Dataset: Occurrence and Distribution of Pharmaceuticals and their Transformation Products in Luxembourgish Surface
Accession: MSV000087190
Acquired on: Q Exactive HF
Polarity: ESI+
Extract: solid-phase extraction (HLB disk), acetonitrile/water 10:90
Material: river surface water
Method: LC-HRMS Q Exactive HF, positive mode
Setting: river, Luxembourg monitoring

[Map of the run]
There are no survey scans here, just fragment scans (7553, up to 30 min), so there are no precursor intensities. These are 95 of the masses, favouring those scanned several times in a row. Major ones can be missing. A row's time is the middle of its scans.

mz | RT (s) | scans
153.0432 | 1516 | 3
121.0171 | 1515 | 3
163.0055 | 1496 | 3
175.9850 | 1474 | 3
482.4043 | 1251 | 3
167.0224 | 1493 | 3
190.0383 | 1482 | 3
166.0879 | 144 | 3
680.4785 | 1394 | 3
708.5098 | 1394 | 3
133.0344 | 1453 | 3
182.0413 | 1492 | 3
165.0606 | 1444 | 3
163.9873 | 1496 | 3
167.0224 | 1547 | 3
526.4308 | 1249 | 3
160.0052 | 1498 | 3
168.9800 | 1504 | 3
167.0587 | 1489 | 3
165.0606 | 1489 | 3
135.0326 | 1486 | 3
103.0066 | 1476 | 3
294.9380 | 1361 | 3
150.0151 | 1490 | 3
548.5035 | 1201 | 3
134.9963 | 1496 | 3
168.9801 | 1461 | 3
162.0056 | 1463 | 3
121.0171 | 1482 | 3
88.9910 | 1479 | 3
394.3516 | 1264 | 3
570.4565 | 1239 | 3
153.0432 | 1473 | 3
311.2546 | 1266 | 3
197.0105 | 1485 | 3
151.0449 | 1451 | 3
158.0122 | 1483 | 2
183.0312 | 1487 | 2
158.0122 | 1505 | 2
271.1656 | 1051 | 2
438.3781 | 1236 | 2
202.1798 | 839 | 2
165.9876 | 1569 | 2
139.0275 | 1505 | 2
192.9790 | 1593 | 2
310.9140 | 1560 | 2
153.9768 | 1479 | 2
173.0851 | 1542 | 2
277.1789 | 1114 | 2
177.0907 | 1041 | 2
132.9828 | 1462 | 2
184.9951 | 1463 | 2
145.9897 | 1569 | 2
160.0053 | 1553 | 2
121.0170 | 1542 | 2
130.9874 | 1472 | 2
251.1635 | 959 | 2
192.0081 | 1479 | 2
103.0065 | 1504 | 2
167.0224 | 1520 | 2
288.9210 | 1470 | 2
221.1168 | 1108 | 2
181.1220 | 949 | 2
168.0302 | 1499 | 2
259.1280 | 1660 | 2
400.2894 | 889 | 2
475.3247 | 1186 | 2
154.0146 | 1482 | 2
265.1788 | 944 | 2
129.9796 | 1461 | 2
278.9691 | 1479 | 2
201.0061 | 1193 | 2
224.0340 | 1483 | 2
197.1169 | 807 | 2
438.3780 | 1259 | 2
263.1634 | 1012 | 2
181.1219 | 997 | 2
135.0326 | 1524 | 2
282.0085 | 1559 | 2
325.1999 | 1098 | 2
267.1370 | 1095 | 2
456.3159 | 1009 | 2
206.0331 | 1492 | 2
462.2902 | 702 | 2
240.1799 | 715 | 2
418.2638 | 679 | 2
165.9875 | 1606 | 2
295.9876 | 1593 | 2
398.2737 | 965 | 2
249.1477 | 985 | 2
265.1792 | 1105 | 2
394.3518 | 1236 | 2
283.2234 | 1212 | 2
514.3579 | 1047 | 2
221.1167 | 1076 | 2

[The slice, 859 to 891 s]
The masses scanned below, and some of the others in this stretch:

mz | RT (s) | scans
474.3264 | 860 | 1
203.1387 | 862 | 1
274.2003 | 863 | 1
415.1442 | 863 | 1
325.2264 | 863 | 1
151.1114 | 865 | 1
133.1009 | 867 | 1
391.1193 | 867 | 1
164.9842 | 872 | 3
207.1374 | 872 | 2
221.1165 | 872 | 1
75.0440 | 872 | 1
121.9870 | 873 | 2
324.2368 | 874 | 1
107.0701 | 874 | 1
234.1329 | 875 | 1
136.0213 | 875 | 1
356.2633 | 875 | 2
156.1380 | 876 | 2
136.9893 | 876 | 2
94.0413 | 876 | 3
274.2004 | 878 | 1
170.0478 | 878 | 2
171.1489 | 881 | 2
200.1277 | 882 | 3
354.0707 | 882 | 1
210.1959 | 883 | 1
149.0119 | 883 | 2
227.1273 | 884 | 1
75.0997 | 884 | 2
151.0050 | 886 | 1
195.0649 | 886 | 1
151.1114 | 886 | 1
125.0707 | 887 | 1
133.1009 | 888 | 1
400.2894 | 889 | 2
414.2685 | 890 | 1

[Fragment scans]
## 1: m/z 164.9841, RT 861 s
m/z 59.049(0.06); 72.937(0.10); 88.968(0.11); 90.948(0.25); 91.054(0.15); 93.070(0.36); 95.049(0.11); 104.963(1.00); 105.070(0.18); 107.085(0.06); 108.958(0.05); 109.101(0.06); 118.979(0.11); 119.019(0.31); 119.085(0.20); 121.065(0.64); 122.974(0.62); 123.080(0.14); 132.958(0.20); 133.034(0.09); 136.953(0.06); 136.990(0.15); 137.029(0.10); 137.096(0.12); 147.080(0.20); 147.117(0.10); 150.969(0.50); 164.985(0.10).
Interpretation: Reads as iron adduct ion (FeC3H9O4+).

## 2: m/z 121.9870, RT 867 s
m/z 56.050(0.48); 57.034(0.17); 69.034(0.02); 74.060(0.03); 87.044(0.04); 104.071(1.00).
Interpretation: Formula: undetermined. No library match.

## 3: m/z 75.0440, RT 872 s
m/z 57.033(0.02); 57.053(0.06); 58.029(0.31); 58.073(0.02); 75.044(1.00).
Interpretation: Likely formula C3H6O2 ([M+H]+, ion C3H7O2+).

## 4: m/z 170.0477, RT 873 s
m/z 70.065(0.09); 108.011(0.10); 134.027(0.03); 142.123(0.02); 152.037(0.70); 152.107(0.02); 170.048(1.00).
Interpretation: [M+H]+ of C4H11NO4S; best candidate, uncertain: 2-(2-hydroxyethylamino)ethanesulfonic acid, O=S(=O)(O)CCNCCO. Class: Organic sulfonic acids and derivatives.
Peak formulas, by exact mass: 70.065 C4H8N+ | 108.011 C2H6NO2S+ | 134.027 C4H8NO2S+ | 152.037 C4H10NO3S+ | 170.048 C4H12NO4S+ precursor
Candidates for C4H11NO4S [M+H]+, with the chance of each: 2-(2-hydroxyethylamino)ethanesulfonic acid, O=S(=O)(O)CCNCCO: 0.58 | something else: 0.42

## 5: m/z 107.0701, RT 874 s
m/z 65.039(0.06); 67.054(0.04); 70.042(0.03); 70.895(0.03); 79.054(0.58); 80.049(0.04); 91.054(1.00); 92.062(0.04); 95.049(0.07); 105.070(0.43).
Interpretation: Ion formula probably C4H11O3+. The call may need more than this one scan. Some main peaks are unassigned, so the spectrum may be mixed.

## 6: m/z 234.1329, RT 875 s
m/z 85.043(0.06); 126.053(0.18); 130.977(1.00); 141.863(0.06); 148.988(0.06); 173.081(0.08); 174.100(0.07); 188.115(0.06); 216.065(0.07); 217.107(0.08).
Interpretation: Ion formula probably C10H20NO5+. Another ion of the same compound would help confirm this.

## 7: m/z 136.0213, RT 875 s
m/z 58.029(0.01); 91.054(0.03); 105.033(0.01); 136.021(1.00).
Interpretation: Ion formula probably C7H6NS+.

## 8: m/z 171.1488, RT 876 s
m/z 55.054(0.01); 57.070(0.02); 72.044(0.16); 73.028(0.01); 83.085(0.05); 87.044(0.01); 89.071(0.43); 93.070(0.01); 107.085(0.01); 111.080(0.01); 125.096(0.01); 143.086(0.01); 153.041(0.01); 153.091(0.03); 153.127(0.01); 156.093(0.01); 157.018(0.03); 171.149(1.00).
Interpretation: [M+H]+ of C9H18N2O; best candidate, uncertain: 3-Cyclohexyl-1,1-dimethylurea, CN(C)C(=O)NC1CCCCC1.
Peak formulas, by exact mass: 57.070 C4H9+ | 72.044 C3H6NO+ | 83.085 C6H11+ | 89.071 C3H9N2O+ | 171.149 C9H19N2O+ precursor
Candidates for C9H18N2O [M+H]+, with the chance of each: 3-Cyclohexyl-1,1-dimethylurea, CN(C)C(=O)NC1CCCCC1: 0.65 | something else: 0.35

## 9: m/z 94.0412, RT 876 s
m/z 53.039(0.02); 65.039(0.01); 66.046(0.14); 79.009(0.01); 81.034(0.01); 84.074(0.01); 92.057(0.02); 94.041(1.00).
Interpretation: Mass differences fit CO to 66.046. Fragments with one fitting formula: 65.039 C5H5+, 53.039 C4H5+. Formula: undetermined. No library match.

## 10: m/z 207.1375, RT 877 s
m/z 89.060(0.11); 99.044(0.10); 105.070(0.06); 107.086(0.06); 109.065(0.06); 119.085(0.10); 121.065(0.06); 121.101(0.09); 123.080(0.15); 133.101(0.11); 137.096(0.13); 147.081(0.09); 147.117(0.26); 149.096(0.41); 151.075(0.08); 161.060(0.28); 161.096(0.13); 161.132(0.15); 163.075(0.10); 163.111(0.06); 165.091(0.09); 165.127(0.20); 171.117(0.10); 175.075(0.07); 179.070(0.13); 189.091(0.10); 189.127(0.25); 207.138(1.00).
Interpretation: Likely formula C13H18O2 ([M+H]+, ion C13H19O2+).
Peak formulas, by exact mass: 99.044 C5H7O2+ | 105.070 C8H9+ | 107.086 C8H11+ | 109.065 C7H9O+ | 119.085 C9H11+ | 121.065 C8H9O+ | 121.101 C9H13+ | 123.080 C8H11O+ | 133.101 C10H13+ | 137.096 C9H13O+ | 147.081 C10H11O+ | 147.117 C11H15+ | 149.096 C10H13O+ | 151.075 C9H11O2+ | 161.096 C11H13O+ | 161.132 C12H17+ | 163.075 C10H11O2+ | 163.111 C11H15O+ | 165.091 C10H13O2+ | 165.127 C11H17O+ | 171.117 C13H15+ | 189.127 C13H17O+ | 207.138 C13H19O2+ precursor
Candidates for C13H18O2 [M+H]+, with the chance of each: 4-Oxo-b-ionone, CC(=O)C=CC1=C(C)C(=O)CCC1(C)C: 0.07 | CC1=CCC2(O1)C(C)=CC(=O)CC2(C)C: 0.06 | 3,5,5-trimethyl-4-[(E)-3-oxobut-1-enyl]cyclohex-3-en-1-one, CC(=O)C=CC1=C(C)CC(=O)CC1(C)C: 0.05 | something else: 0.82

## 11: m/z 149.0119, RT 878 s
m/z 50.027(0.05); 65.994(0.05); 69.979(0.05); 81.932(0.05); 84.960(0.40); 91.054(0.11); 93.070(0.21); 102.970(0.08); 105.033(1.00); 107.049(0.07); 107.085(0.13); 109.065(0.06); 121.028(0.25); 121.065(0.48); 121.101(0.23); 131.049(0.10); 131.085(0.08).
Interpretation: Formula: undetermined. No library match.

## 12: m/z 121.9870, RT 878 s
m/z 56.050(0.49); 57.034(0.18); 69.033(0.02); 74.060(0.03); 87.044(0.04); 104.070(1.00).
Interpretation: Formula: undetermined. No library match.

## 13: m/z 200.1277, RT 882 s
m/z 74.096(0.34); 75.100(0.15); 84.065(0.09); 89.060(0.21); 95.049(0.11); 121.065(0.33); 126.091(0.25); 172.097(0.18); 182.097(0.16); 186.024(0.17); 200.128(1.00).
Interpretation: Likely formula C10H17NO3 ([M+H]+, ion C10H18NO3+).
Peak formulas, by exact mass: 74.096 C4H12N+ | 89.060 C4H9O2+ | 95.049 C6H7O+ | 121.065 C8H9O+ | 126.091 C7H12NO+ | 172.097 C8H14NO3+ | 200.128 C10H18NO3+ precursor

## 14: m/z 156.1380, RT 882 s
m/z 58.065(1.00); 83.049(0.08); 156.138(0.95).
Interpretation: Likely Triacetonamine, CC1(C)CC(=O)CC(C)(C)N1 or a close isomer (C9H17NO, [M+H]+).
Peak formulas, by exact mass: 58.065 C3H8N+ | 83.049 C5H7O+ | 156.138 C9H18NO+ precursor
Candidates for C9H17NO [M+H]+, with the chance of each: Triacetonamine, CC1(C)CC(=O)CC(C)(C)N1: 0.46 | something else: 0.54

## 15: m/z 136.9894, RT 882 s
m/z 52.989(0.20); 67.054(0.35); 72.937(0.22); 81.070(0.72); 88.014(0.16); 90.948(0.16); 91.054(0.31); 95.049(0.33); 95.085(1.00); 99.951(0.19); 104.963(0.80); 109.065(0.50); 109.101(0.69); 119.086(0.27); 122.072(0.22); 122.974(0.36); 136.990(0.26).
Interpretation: Reads as iron adduct ion (FeC2H9O3+). This scan alone may not settle the call.

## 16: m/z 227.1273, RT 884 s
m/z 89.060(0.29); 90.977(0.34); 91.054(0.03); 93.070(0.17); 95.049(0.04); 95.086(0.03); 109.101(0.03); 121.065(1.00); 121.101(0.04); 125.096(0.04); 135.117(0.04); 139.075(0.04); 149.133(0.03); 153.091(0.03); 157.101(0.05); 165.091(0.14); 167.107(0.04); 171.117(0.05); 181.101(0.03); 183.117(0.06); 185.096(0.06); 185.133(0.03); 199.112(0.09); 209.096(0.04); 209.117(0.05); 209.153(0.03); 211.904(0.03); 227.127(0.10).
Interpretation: [M+H]+ of C12H18O4; best candidate, uncertain: 2-[2-(2-phenoxyethoxy)ethoxy]ethanol, OCCOCCOCCOc1ccccc1.
Peak formulas, by exact mass: 89.060 C4H9O2+ | 93.070 C7H9+ | 121.065 C8H9O+ | 165.091 C10H13O2+ | 167.107 C10H15O2+ | 209.117 C12H17O3+ | 227.127 C12H19O4+ precursor
Candidates for C12H18O4 [M+H]+, with the chance of each: 2-[2-(2-phenoxyethoxy)ethoxy]ethanol, OCCOCCOCCOc1ccccc1: 0.58 | 2-[1-(2-phenoxyethoxy)ethoxy]ethanol, CC(OCCO)OCCOc1ccccc1: 0.05 | something else: 0.37

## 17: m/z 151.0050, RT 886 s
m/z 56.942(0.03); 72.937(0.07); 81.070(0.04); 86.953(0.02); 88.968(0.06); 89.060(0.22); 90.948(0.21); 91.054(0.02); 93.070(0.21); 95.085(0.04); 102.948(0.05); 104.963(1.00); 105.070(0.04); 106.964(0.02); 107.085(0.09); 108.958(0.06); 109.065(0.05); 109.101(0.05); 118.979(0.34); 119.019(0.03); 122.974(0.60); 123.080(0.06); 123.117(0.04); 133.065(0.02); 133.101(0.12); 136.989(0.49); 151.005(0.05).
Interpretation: Likely inorganic or metal-containing ion.

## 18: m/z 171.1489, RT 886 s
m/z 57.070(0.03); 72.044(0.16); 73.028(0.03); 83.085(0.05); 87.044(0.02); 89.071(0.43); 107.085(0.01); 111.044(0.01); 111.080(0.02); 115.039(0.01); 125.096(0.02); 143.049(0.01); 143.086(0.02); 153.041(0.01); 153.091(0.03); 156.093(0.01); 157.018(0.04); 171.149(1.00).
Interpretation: Likely formula C9H18N2O ([M+H]+, ion C9H19N2O+).
Peak formulas, by exact mass: 57.070 C4H9+ | 72.044 C3H6NO+ | 83.085 C6H11+ | 89.071 C3H9N2O+ | 111.080 C7H11O+ | 171.149 C9H19N2O+ precursor
Candidates for C9H18N2O [M+H]+, with the chance of each: 3-Cyclohexyl-1,1-dimethylurea, CN(C)C(=O)NC1CCCCC1: 0.34 | something else: 0.66

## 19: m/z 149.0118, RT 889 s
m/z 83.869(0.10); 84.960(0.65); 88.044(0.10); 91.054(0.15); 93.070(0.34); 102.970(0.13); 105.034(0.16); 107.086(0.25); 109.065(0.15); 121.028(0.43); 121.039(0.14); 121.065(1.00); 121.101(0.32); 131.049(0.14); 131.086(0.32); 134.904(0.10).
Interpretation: Mass differences fit C2H6O to 102.970. Formula: undetermined. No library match.

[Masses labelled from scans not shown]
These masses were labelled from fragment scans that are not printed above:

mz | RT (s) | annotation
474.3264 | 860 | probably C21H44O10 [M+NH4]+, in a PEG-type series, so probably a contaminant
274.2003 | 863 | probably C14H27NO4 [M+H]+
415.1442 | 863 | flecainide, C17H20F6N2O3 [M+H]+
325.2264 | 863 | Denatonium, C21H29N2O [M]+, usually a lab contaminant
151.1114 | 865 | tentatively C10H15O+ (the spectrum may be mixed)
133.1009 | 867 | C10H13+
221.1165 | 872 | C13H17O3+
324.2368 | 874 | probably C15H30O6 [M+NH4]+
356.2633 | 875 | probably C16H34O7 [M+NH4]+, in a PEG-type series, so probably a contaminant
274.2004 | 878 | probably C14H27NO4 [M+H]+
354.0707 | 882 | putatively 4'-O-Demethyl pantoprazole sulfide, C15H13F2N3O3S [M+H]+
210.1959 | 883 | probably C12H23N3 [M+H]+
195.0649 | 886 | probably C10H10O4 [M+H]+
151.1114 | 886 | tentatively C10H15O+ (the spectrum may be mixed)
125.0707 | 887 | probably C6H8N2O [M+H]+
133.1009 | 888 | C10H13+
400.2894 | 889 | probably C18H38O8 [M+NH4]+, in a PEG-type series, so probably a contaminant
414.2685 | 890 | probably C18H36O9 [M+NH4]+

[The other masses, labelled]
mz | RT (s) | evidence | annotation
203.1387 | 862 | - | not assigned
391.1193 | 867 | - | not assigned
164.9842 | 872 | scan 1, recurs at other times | probably an iron adduct ion (perhaps background, or a peak's tail)
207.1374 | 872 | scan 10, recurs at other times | probably C13H18O2 [M+H]+ (perhaps background, or a peak's tail)
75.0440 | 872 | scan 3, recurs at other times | probably C3H6O2 [M+H]+ (perhaps background, or a peak's tail)
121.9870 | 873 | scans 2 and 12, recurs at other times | not assigned (perhaps background, or a peak's tail)
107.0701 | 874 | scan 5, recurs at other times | tentatively C4H11O3+ (the spectrum may be mixed) (perhaps background, or a peak's tail)
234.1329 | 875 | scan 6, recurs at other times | tentatively C10H20NO5+ (perhaps background, or a peak's tail)
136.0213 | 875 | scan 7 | tentatively C7H6NS+
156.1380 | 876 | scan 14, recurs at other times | likely Triacetonamine or an isomer, C9H17NO [M+H]+, usually a lab contaminant (perhaps background, or a peak's tail)
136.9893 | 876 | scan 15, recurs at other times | probably an iron adduct ion (perhaps background, or a peak's tail)
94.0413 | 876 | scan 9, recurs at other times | not assigned (perhaps background, or a peak's tail)
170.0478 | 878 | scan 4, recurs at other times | tentatively 2-(2-hydroxyethylamino)ethanesulfonic acid, C4H11NO4S [M+H]+ (perhaps background, or a peak's tail)
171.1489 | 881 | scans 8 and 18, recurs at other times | tentatively 3-Cyclohexyl-1,1-dimethylurea, C9H18N2O [M+H]+ (perhaps background, or a peak's tail)
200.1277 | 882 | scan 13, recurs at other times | probably C10H17NO3 [M+H]+ (perhaps background, or a peak's tail)
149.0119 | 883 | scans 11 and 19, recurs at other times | not assigned (perhaps background, or a peak's tail)
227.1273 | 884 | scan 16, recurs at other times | tentatively 2-[2-(2-phenoxyethoxy)ethoxy]ethanol, C12H18O4 [M+H]+, usually a lab contaminant (perhaps background, or a peak's tail)
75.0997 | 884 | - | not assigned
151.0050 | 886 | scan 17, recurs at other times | probably an inorganic or metal-containing ion (perhaps background, or a peak's tail)